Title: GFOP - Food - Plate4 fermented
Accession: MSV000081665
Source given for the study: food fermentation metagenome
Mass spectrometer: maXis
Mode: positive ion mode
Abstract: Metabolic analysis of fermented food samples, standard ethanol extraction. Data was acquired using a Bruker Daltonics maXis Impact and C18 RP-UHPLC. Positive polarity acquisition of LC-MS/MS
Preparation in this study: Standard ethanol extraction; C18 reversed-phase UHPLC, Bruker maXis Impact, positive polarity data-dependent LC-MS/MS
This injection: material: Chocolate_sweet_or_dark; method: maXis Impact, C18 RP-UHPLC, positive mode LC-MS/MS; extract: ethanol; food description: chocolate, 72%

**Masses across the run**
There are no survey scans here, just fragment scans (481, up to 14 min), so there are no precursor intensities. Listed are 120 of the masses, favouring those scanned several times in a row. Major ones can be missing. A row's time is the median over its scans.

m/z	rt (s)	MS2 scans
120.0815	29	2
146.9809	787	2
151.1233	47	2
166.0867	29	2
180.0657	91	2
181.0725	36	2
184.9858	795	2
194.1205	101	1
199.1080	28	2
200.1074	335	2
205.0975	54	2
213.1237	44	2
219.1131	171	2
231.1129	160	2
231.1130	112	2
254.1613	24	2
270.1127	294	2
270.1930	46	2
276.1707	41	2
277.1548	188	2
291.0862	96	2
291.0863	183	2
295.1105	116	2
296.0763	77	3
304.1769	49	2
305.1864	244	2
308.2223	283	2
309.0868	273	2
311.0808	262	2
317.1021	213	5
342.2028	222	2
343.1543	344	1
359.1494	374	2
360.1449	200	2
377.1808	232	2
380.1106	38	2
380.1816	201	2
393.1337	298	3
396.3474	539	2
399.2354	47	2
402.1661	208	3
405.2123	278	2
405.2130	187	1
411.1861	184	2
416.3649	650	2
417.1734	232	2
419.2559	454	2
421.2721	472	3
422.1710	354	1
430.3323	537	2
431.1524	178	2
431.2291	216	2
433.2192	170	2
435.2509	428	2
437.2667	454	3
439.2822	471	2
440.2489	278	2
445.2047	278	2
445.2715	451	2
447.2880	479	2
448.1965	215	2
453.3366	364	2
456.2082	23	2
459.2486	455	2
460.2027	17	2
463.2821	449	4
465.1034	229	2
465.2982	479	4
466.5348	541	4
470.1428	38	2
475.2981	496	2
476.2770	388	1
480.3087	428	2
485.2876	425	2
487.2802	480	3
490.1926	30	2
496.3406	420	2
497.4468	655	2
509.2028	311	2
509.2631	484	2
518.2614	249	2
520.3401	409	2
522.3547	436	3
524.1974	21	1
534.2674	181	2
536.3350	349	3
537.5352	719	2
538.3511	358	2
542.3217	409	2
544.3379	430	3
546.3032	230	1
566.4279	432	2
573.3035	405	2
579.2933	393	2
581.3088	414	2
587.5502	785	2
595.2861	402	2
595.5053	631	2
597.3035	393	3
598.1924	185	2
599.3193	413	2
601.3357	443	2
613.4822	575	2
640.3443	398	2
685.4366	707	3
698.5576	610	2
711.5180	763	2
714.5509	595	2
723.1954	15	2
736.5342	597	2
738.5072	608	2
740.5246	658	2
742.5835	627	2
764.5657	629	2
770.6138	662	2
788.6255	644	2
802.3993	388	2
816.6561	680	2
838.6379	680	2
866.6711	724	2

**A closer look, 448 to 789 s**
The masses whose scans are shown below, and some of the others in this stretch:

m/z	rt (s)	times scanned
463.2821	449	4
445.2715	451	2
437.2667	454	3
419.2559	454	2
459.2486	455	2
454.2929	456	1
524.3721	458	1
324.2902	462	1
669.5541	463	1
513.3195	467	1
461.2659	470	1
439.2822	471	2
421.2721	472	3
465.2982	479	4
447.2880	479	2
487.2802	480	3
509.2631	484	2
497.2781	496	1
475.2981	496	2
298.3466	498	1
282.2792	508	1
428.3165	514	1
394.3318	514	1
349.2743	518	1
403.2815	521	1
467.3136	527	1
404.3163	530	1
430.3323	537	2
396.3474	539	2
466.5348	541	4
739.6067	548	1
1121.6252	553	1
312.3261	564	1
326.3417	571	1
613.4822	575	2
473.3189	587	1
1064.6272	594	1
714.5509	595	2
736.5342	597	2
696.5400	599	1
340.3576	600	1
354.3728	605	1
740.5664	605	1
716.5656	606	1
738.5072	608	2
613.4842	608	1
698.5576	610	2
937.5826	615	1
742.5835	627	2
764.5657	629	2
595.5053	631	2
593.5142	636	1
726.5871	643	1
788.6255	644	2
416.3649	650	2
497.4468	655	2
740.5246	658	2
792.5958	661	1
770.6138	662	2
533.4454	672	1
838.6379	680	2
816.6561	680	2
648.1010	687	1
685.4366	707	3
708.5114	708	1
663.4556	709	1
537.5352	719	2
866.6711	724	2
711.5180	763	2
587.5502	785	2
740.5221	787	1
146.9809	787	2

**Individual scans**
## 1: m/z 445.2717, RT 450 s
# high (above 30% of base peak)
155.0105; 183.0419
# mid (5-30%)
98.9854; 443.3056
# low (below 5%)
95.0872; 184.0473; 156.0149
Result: Composition C23H42O6P+; not identified further. Another ion of the same compound would help confirm this.
Peak assignments:
  183.0419 C5H12O5P+
  155.0105 C3H8O5P+
  98.9854 H4O4P+

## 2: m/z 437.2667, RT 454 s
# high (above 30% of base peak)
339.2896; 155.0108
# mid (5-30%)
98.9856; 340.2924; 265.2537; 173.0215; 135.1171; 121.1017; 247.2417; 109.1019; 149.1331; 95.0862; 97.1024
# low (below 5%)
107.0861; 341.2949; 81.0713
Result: LPA 18:1, C21H41O7P, [M+H]+ (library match). (lysophosphatidic acid).
Peak assignments:
  339.2896 C21H39O3+ (loss of H3PO4)
  265.2537 C18H33O+
  173.0215 C3H10O6P+
  155.0108 C3H8O5P+
  149.1331 C11H17+
  135.1171 C10H15+
  121.1017 C9H13+
  109.1019 C8H13+
  107.0861 C8H11+
  97.1024 C7H13+
  95.0862 C7H11+

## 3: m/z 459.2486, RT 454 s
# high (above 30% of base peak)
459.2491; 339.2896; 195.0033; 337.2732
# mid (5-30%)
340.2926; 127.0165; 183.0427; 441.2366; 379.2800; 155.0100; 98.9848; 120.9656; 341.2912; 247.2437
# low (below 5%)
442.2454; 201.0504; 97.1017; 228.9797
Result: Comes out with scan 2, and the two masses fit one molecule, C21H41O7P, as [M+H]+ there and [M+Na]+ here. That would make the ion C21H41NaO7P+.
Peak assignments:
  459.2491 C21H41NaO7P+ (precursor)
  339.2896 C19H40NaO3+
  337.2732 C19H38NaO3+
  247.2437 C18H31+
  195.0033 C3H9NaO6P+
  97.1017 C7H13+

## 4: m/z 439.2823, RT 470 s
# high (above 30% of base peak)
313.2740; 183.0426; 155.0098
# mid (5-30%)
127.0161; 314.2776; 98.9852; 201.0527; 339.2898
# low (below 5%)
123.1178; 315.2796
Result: Tentatively CCCCCCCCCCCCCCCC(=O)OCC(O)COP(=O)(O)OCC or a related isomer (C21H43O7P, [M+H]+). Likely class: Glycerophospholipids.
Peak assignments:
  339.2898 C21H39O3+
  313.2740 C19H37O3+
  201.0527 C5H14O6P+
  183.0426 C5H12O5P+
  127.0161 C2H8O4P+
  98.9852 H4O4P+

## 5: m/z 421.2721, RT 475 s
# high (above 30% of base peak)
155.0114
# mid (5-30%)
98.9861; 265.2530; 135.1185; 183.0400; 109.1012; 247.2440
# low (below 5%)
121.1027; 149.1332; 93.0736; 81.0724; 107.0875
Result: Elutes with scan 4, and the two masses fit one molecule, C21H43O7P, as [M+H]+ there and [M+H-H2O]+ here. The ion is then C21H42O6P+.
Peak assignments:
  265.2530 C18H33O+
  247.2440 C18H31+
  155.0114 C3H8O5P+
  121.1027 C9H13+
  109.1012 C8H13+

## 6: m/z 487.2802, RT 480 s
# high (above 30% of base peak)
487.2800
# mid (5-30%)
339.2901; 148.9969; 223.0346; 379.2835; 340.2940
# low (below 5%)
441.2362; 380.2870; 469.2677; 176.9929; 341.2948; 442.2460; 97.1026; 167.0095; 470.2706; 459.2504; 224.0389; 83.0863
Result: C23H45NaO7P+; most likely C23H45O7P as [M+Na]+. No structure assigned. Likely class: Glycerophospholipids.
Candidates for C23H45O7P [M+Na]+, with the chance of each:
  CCCCCCCCC=CCCCCCCCC(=O)OCC(O)COP(=O)(O)OCC 0.45
  CCCCCCCCC=CCCCCCCCC(=O)OCC(O)COP(=O)(OC)OC 0.25
  none of these 0.30
Peak assignments:
  487.2800 C23H45NaO7P+ (precursor)
  459.2504 C21H41NaO7P+ (loss of C2H4)
  379.2835 C21H40NaO4+
  339.2901 C21H39O3+
  223.0346 C5H13NaO6P+
  176.9929 C3H7NaO5P+
  167.0095 C2H9NaO5P+
  83.0863 C6H11+

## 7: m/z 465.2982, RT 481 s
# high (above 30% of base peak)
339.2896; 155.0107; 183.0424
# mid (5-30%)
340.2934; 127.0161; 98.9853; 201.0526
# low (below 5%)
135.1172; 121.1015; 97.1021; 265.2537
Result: Comes out with scan 6, and together they fit one molecule, C23H45O7P, as [M+Na]+ there and [M+H]+ here. The ion is then C23H46O7P+.
Candidates for C23H45O7P [M+H]+, with the chance of each:
  CCCCCCCCC=CCCCCCCCC(=O)OCC(O)COP(=O)(O)OCC 0.48
  CCCCCCCCC=CCCCCCCCC(=O)OCC(O)COP(=O)(OC)OC 0.19
  none of these 0.33
Peak assignments:
  339.2896 C21H39O3+
  201.0526 C5H14O6P+
  183.0424 C5H12O5P+
  155.0107 C3H8O5P+
  127.0161 C2H8O4P+
  98.9853 H4O4P+

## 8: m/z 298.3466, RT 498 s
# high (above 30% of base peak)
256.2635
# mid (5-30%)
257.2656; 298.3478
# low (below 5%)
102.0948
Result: Tentative composition C20H44N+. Much of the strong signal is not assigned to this ion.

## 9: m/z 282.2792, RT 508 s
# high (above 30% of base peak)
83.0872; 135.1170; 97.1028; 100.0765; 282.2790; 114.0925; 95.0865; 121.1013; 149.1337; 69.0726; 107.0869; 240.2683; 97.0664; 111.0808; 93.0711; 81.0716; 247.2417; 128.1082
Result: Composition C18H36NO+; not identified further. Likely class: Fatty Acyls. This scan alone may not settle the call.
Peak assignments:
  282.2790 C18H36NO+ (precursor)
  149.1337 C11H17+
  135.1170 C10H15+
  128.1082 C7H14NO+
  121.1013 C9H13+
  114.0925 C6H12NO+
  111.0808 C7H11O+
  107.0869 C8H11+
  100.0765 C5H10NO+
  95.0865 C7H11+
  93.0711 C7H9+

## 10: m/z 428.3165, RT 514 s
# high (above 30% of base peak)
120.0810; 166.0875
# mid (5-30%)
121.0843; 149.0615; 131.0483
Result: FA 18:2 amide of phenylalanine, C27H41NO3, [M+H]+ (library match). Double-bond position and branching are not determined. Class: N-acyl amide.
Peak assignments:
  166.0875 C9H12NO2+
  120.0810 C8H10N+

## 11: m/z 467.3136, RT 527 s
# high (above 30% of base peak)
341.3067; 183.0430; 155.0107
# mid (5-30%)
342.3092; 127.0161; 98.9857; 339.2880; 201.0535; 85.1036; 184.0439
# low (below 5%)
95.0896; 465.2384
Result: C23H48O7P+; most likely C23H47O7P as [M+H]+. No structure assigned. Likely class: Glycerophospholipids.
Candidates for C23H47O7P [M+H]+, with the chance of each:
  CCCCCCCCCCCCCCCCCC(=O)OCC(O)COP(=O)(O)OCC (in silico) 0.20
  none of these 0.80
Peak assignments:
  341.3067 C21H41O3+
  201.0535 C5H14O6P+
  183.0430 C5H12O5P+
  155.0107 C3H8O5P+
  127.0161 C2H8O4P+

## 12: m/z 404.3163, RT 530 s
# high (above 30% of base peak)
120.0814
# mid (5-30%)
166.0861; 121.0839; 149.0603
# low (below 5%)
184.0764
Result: Putatively Phe-C16:0 (C25H41NO3, [M+H]+): OC(=O)C(Cc1ccccc1)NC(=O)CCCCCCCCCCCCCCC Ambiguous: FA 16:0 amide of phenylalanine fits too.
Peak assignments:
  166.0861 C9H12NO2+
  149.0603 C9H9O2+
  120.0814 C8H10N+

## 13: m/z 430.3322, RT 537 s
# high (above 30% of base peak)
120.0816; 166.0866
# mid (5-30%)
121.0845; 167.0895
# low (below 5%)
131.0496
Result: C27H44NO3+; most likely C27H43NO3 as [M+H]+. No structure assigned. Likely class: Carboxylic acids and derivatives.
Peak assignments:
  166.0866 C9H12NO2+
  131.0496 C9H7O+
  120.0816 C8H10N+

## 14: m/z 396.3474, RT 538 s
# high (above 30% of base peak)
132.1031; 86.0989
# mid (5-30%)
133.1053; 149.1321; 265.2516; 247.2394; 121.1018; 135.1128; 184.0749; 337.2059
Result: [M+H]+ of FA 18:1 amide of leucine, C24H45NO3; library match, given at the level the spectrum supports. The chain is known only by its carbons and double bonds. Class: N-acyl amide.
Peak assignments:
  132.1031 C6H14NO2+
  121.1018 C9H13+

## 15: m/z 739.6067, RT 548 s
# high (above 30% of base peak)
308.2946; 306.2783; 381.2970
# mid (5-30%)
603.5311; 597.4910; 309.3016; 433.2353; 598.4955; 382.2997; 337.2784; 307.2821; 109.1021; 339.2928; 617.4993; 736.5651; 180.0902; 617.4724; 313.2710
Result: Composition C42H84NaO8+; not identified further. This scan alone may not settle the call. Much of the strong signal is not assigned to this ion.

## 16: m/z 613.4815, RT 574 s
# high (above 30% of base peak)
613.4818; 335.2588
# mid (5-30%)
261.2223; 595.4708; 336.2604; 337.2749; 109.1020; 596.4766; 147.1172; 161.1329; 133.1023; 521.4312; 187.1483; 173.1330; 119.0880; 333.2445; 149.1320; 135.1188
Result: C39H65O5+; most likely C39H64O5 as [M+H]+. No structure assigned. Likely class: Glycerolipids.
Peak assignments:
  613.4818 C39H65O5+ (precursor)
  337.2749 C21H37O3+
  335.2588 C21H35O3+
  333.2445 C21H33O3+
  261.2223 C18H29O+
  187.1483 C14H19+
  173.1330 C13H17+
  161.1329 C12H17+
  147.1172 C11H15+
  133.1023 C10H13+
  109.1020 C8H13+

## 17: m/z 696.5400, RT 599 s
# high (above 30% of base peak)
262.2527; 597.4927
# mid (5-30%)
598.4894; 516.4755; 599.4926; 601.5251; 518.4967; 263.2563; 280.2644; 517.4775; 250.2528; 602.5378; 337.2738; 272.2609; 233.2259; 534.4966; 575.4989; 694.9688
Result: Composition C40H74NO8+; not identified further.

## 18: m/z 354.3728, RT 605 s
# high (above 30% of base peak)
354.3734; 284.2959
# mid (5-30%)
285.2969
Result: C23H48NO+; most likely C23H47NO as [M+H]+. No structure assigned. Likely class: Fatty Acyls. This scan alone may not settle the call.
Candidates for C23H47NO [M+H]+, with the chance of each:
  amylamine-C18:0, CCCCCCCCCCCCCCCCCC(=O)NCCCCC 0.27
  N-(3-methylbutyl)octadecanamide, CCCCCCCCCCCCCCCCCC(=O)NCCC(C)C 0.12
  CCCCCNC(=O)CCCCCCCCCCCCCCC(C)C (in silico) 0.04
  CCCCCCCCCCCCCCCCCC(=O)NCC(C)CC (in silico) 0.04
  none of these 0.53
Peak assignments:
  354.3734 C23H48NO+ (precursor)
  284.2959 C18H38NO+ (loss of C5H10)

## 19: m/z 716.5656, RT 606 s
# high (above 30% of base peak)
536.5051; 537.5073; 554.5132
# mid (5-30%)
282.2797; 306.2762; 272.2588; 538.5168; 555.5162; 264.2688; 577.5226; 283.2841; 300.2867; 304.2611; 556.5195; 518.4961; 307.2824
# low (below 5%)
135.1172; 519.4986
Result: C40H78NO9+; most likely C40H77NO9 as [M+H]+. No structure assigned. Likely class: Sphingolipids.
Peak assignments:
  577.5226 C37H69O4+
  536.5051 C34H66NO3+
  518.4961 C34H64NO2+
  282.2797 C18H36NO+
  272.2588 C16H34NO2+
  264.2688 C18H34N+
  135.1172 C10H15+

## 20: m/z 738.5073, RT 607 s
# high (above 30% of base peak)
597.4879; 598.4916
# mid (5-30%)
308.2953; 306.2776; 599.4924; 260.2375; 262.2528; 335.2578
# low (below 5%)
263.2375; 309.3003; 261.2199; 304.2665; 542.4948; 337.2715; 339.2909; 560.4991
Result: Fragments are those of a phosphatidylethanolamine. Mass fits PE 36:5, C41H72NO8P, as [M+H]+.
Peak assignments:
  542.4948 C36H64NO2+
  308.2953 C20H38NO+
  263.2375 C18H31O+
  260.2375 C18H30N+

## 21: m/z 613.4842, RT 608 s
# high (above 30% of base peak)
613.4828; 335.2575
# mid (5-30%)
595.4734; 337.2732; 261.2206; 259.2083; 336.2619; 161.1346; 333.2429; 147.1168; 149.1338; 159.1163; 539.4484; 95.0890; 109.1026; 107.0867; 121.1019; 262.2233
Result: Small ions: 149.1338 C11H17+, 121.1019 C9H13+, 107.0867 C8H11+.

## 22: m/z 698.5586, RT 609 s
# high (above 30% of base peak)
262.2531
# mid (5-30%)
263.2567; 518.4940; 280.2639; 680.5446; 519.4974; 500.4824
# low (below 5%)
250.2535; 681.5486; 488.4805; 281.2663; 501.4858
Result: C40H76NO8+; most likely C40H75NO8 as [M+H]+. No structure assigned. Likely class: Sphingolipids.
Peak assignments:
  518.4940 C34H64NO2+
  280.2639 C18H34NO+
  262.2531 C18H32N+
  250.2535 C17H32N+

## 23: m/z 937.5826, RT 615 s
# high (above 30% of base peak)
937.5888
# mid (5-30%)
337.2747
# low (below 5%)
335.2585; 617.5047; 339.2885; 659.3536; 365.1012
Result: Tentative composition C51H86O13P+.
Peak assignments:
  937.5888 C51H86O13P+ (precursor)
  365.1012 C14H22O9P+
  337.2747 C21H37O3+
  335.2585 C21H35O3+

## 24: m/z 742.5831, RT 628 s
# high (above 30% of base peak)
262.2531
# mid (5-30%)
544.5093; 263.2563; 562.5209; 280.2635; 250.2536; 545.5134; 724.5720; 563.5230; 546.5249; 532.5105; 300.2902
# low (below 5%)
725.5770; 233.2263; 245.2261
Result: C42H80NO9+; most likely C42H79NO9 as [M+H]+. No structure assigned. Likely class: Sphingolipids.
Peak assignments:
  562.5209 C36H68NO3+
  546.5249 C36H68NO2+
  532.5105 C35H66NO2+
  300.2902 C18H38NO2+
  262.2531 C18H32N+
  250.2536 C17H32N+

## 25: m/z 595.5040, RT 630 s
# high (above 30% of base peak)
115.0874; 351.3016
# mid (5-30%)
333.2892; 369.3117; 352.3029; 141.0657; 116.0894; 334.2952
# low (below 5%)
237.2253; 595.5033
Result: C35H67N2O5+; most likely C35H66N2O5 as [M+H]+. No structure assigned. Likely class: Carboxylic acids and derivatives.
Candidates for C35H66N2O5 [M+H]+, with the chance of each:
  CCCCC=CCCCCCCCC(=O)OC(CCCCCCCC)CCCCCCC(=O)NC(CCCN)C(=O)O 0.27
  CCCCCCCCCCCCCC(CC(=O)NC1CCCNC1=O)OC(=O)CC(O)CCCCCCCCCCC (in silico) 0.05
  CCCCC=CCCCCCCCC(=O)OC(CCCCCCCCCCCCC)CC(=O)NC(CCCN)C(=O)O (in silico) 0.04
  none of these 0.64
Peak assignments:
  595.5033 C35H67N2O5+ (precursor)
  369.3117 C21H41N2O3+
  351.3016 C21H39N2O2+
  141.0657 C6H9N2O2+
  115.0874 C5H11N2O+

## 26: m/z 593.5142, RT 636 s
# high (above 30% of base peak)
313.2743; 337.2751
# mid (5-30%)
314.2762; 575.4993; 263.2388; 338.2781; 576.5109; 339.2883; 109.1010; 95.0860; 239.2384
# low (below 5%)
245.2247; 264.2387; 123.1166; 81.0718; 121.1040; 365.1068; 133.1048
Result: Tentative composition C37H69O5+.
Peak assignments:
  337.2751 C21H37O3+
  313.2743 C19H37O3+
  263.2388 C18H31O+
  239.2384 C16H31O+
  123.1166 C9H15+
  109.1010 C8H13+
  95.0860 C7H11+

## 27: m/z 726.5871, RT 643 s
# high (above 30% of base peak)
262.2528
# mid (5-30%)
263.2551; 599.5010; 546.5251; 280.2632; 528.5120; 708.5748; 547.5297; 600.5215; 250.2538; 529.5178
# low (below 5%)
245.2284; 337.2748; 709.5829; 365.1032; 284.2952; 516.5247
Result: Composition C42H80NO8+; not identified further.

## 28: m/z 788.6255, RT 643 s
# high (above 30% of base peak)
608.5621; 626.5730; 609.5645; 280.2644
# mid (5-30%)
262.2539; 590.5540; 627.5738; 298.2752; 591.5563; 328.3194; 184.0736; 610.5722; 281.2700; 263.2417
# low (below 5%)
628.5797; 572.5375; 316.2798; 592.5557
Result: Tentatively the lipid HexCer 38:1;O4 (C44H85NO10, [M+H]+).
Peak assignments:
  626.5730 C38H76NO5+
  608.5621 C38H74NO4+
  590.5540 C38H72NO3+
  298.2752 C18H36NO2+
  280.2644 C18H34NO+
  262.2539 C18H32N+

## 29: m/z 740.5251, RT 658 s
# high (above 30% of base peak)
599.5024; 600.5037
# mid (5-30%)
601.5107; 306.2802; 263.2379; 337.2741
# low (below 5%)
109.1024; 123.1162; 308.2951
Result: Lipid: PE 36:4 (C41H74NO8P, [M+H]+).
Peak assignments:
  601.5107 C38H67NO4+•
  337.2741 C21H37O3+
  306.2802 C20H36NO+
  263.2379 C18H31O+

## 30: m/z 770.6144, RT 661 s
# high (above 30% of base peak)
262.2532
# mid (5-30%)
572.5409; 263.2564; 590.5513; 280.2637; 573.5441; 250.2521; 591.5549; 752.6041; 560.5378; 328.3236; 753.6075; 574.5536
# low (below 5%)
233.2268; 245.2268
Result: [M+H]+ of HexCer 38:2;O3, C44H83NO9.
Peak assignments:
  752.6041 C44H82NO8+ (loss of H2O)
  590.5513 C38H72NO3+
  572.5409 C38H70NO2+
  328.3236 C20H42NO2+
  280.2637 C18H34NO+
  262.2532 C18H32N+
  245.2268 C18H29+
  233.2268 C17H29+

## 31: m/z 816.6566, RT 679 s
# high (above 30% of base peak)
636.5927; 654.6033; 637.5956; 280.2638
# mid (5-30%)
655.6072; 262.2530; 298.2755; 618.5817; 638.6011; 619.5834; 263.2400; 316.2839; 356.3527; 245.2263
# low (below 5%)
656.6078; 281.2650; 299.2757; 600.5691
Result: Tentatively the lipid HexCer 40:1;O4 (C46H89NO10, [M+H]+).
Peak assignments:
  654.6033 C40H80NO5+
  636.5927 C40H78NO4+
  619.5834 C44H75O+
  356.3527 C22H46NO2+
  299.2757 C22H35+
  298.2755 C18H36NO2+
  280.2638 C18H34NO+
  262.2530 C18H32N+

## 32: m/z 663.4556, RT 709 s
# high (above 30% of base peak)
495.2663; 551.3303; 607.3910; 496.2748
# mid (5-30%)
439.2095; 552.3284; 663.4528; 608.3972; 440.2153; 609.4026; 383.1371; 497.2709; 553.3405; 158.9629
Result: Putatively Tris(2,4-di-tert-butylphenyl)phosphate (C42H63O4P, [M+H]+): CC(C)(C)c1ccc(OP(=O)(Oc2ccc(C(C)(C)C)cc2C(C)(C)C)Oc2ccc(C(C)(C)C)cc2C(C)(C)C)c(C(C)(C)C)c1. Belongs to Organic acids and derivatives / Organic phosphoric acids and derivatives.
Peak assignments:
  663.4528 C42H64O4P+ (precursor)
  551.3303 C34H48O4P+
  496.2748 C30H41O4P+•
  495.2663 C30H40O4P+

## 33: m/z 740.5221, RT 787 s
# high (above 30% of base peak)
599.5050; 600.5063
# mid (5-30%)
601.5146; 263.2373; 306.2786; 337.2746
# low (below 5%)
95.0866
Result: [M+H]+ of PE 36:4, C41H74NO8P (rule-based lipid annotation).
Peak assignments:
  599.5050 C39H67O4+
  337.2746 C21H37O3+
  263.2373 C18H31O+

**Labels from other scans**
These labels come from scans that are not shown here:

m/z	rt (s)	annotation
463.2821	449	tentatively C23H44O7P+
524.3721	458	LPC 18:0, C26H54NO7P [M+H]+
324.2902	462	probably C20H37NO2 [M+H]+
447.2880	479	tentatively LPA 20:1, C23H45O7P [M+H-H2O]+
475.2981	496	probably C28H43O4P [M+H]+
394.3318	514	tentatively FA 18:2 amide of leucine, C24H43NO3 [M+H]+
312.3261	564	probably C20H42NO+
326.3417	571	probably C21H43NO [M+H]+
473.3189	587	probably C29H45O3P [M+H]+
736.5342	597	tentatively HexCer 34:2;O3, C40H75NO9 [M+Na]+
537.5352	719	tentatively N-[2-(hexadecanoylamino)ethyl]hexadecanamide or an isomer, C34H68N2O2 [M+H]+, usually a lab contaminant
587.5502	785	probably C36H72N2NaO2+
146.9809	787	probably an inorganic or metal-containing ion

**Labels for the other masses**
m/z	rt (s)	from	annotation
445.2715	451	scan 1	probably C23H42O6P+
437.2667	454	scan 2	putatively LPA 18:1, C21H41O7P [M+H]+
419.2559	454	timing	probably [M+H-H2O]+ of the molecule that gives 437.2667 (putatively LPA 18:1)
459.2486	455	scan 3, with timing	probably [M+Na]+ of the molecule that gives 437.2667 (putatively LPA 18:1)
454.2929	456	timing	probably [M+NH4]+ of the molecule that gives 437.2667 (putatively LPA 18:1)
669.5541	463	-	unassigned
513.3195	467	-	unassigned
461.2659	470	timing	probably [M+Na]+ of the molecule that gives 439.2822 (tentatively CCCCCCCCCCCCCCCC(=O)OCC(O)COP(=O)(O)OCC or an isomer)
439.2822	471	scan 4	tentatively CCCCCCCCCCCCCCCC(=O)OCC(O)COP(=O)(O)OCC or an isomer, C21H43O7P [M+H]+
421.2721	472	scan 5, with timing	probably [M+H-H2O]+ of the molecule that gives 439.2822 (tentatively CCCCCCCCCCCCCCCC(=O)OCC(O)COP(=O)(O)OCC or an isomer)
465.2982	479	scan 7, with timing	probably [M+H]+ of the molecule that gives 447.2880 (tentatively LPA 20:1)
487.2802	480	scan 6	probably C23H45O7P [M+Na]+
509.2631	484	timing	probably [M+2Na-H]+ of the molecule that gives 487.2802 (C23H45O7P)
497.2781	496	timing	probably [M+Na]+ of the molecule that gives 475.2981 (C28H43O4P)
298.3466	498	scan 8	tentatively C20H44N+ (the spectrum may be mixed)
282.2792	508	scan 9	probably C18H36NO+
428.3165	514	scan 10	putatively FA 18:2 amide of phenylalanine, C27H41NO3 [M+H]+
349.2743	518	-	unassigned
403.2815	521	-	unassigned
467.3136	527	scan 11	probably C23H47O7P [M+H]+
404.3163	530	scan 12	putatively Phe-C16:0 or an isomer, C25H41NO3 [M+H]+
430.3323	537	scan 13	probably C27H43NO3 [M+H]+
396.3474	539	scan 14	putatively FA 18:1 amide of leucine, C24H45NO3 [M+H]+
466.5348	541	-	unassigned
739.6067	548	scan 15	probably C42H84NaO8+ (the spectrum may be mixed)
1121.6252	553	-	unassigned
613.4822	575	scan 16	probably C39H64O5 [M+H]+
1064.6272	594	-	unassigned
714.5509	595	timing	probably [M+H]+ of the molecule that gives 736.5342 (tentatively HexCer 34:2;O3)
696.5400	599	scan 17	probably C40H74NO8+
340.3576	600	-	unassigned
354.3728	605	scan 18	probably C23H47NO [M+H]+
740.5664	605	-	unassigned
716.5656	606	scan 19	probably C40H77NO9 [M+H]+
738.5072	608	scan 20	PE 36:5, C41H72NO8P [M+H]+
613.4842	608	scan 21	unassigned
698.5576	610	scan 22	probably C40H75NO8 [M+H]+
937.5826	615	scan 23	tentatively C51H86O13P+
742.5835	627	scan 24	probably C42H79NO9 [M+H]+
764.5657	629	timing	probably [M+Na]+ of the molecule that gives 742.5835 (C42H79NO9)
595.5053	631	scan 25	probably C35H66N2O5 [M+H]+
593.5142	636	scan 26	tentatively C37H69O5+
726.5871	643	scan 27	probably C42H80NO8+
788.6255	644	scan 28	tentatively HexCer 38:1;O4, C44H85NO10 [M+H]+
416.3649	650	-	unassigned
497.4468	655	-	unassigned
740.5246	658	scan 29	PE 36:4, C41H74NO8P [M+H]+
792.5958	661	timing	probably [M+Na]+ of the molecule that gives 770.6138 (HexCer 38:2;O3)
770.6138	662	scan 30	HexCer 38:2;O3, C44H83NO9 [M+H]+
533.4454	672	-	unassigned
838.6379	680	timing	probably [M+Na]+ of the molecule that gives 816.6561 (tentatively HexCer 40:1;O4)
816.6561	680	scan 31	tentatively HexCer 40:1;O4, C46H89NO10 [M+H]+
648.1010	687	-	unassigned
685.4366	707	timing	probably [M+Na]+ of the molecule that gives 663.4556 (putatively Tris(2,4-di-tert-butylphenyl)phosphate), usually a lab contaminant
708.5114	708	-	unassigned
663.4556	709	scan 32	putatively Tris(2,4-di-tert-butylphenyl)phosphate, C42H63O4P [M+H]+, usually a lab contaminant
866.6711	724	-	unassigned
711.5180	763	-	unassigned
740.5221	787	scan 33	PE 36:4, C41H74NO8P [M+H]+

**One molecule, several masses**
- At 454 s, 4 masses probably come from one molecule, putatively LPA 18:1 (C21H41O7P): 437.2667 [M+H]+, 459.2486 [M+Na]+, 454.2929 [M+NH4]+ and 419.2559 [M+H-H2O]+.
- At 471 s, 3 masses probably come from one molecule, tentatively CCCCCCCCCCCCCCCC(=O)OCC(O)COP(=O)(O)OCC or an isomer (C21H43O7P): 439.2822 [M+H]+, 461.2659 [M+Na]+ and 421.2721 [M+H-H2O]+.
- At 479 s, 2 masses probably come from one molecule, tentatively LPA 20:1 (C23H45O7P): 447.2880 [M+H-H2O]+ and 465.2982 [M+H]+.
- At 480 s, 2 masses probably come from one molecule, C23H45O7P: 487.2802 [M+Na]+ and 509.2631 [M+2Na-H]+.
- At 496 s, 2 masses probably come from one molecule, C28H43O4P: 475.2981 [M+H]+ and 497.2781 [M+Na]+.
- At 597 s, 2 masses probably come from one molecule, tentatively HexCer 34:2;O3 (C40H75NO9): 736.5342 [M+Na]+ and 714.5509 [M+H]+.
- At 627 s, 2 masses probably come from one molecule, C42H79NO9: 742.5835 [M+H]+ and 764.5657 [M+Na]+.
- At 662 s, 2 masses probably come from one molecule, HexCer 38:2;O3 (C44H83NO9): 770.6138 [M+H]+ and 792.5958 [M+Na]+.
- At 680 s, 2 masses probably come from one molecule, tentatively HexCer 40:1;O4 (C46H89NO10): 816.6561 [M+H]+ and 838.6379 [M+Na]+.
- At 709 s, 2 masses probably come from one molecule, putatively Tris(2,4-di-tert-butylphenyl)phosphate (C42H63O4P), usually a lab contaminant: 663.4556 [M+H]+ and 685.4366 [M+Na]+.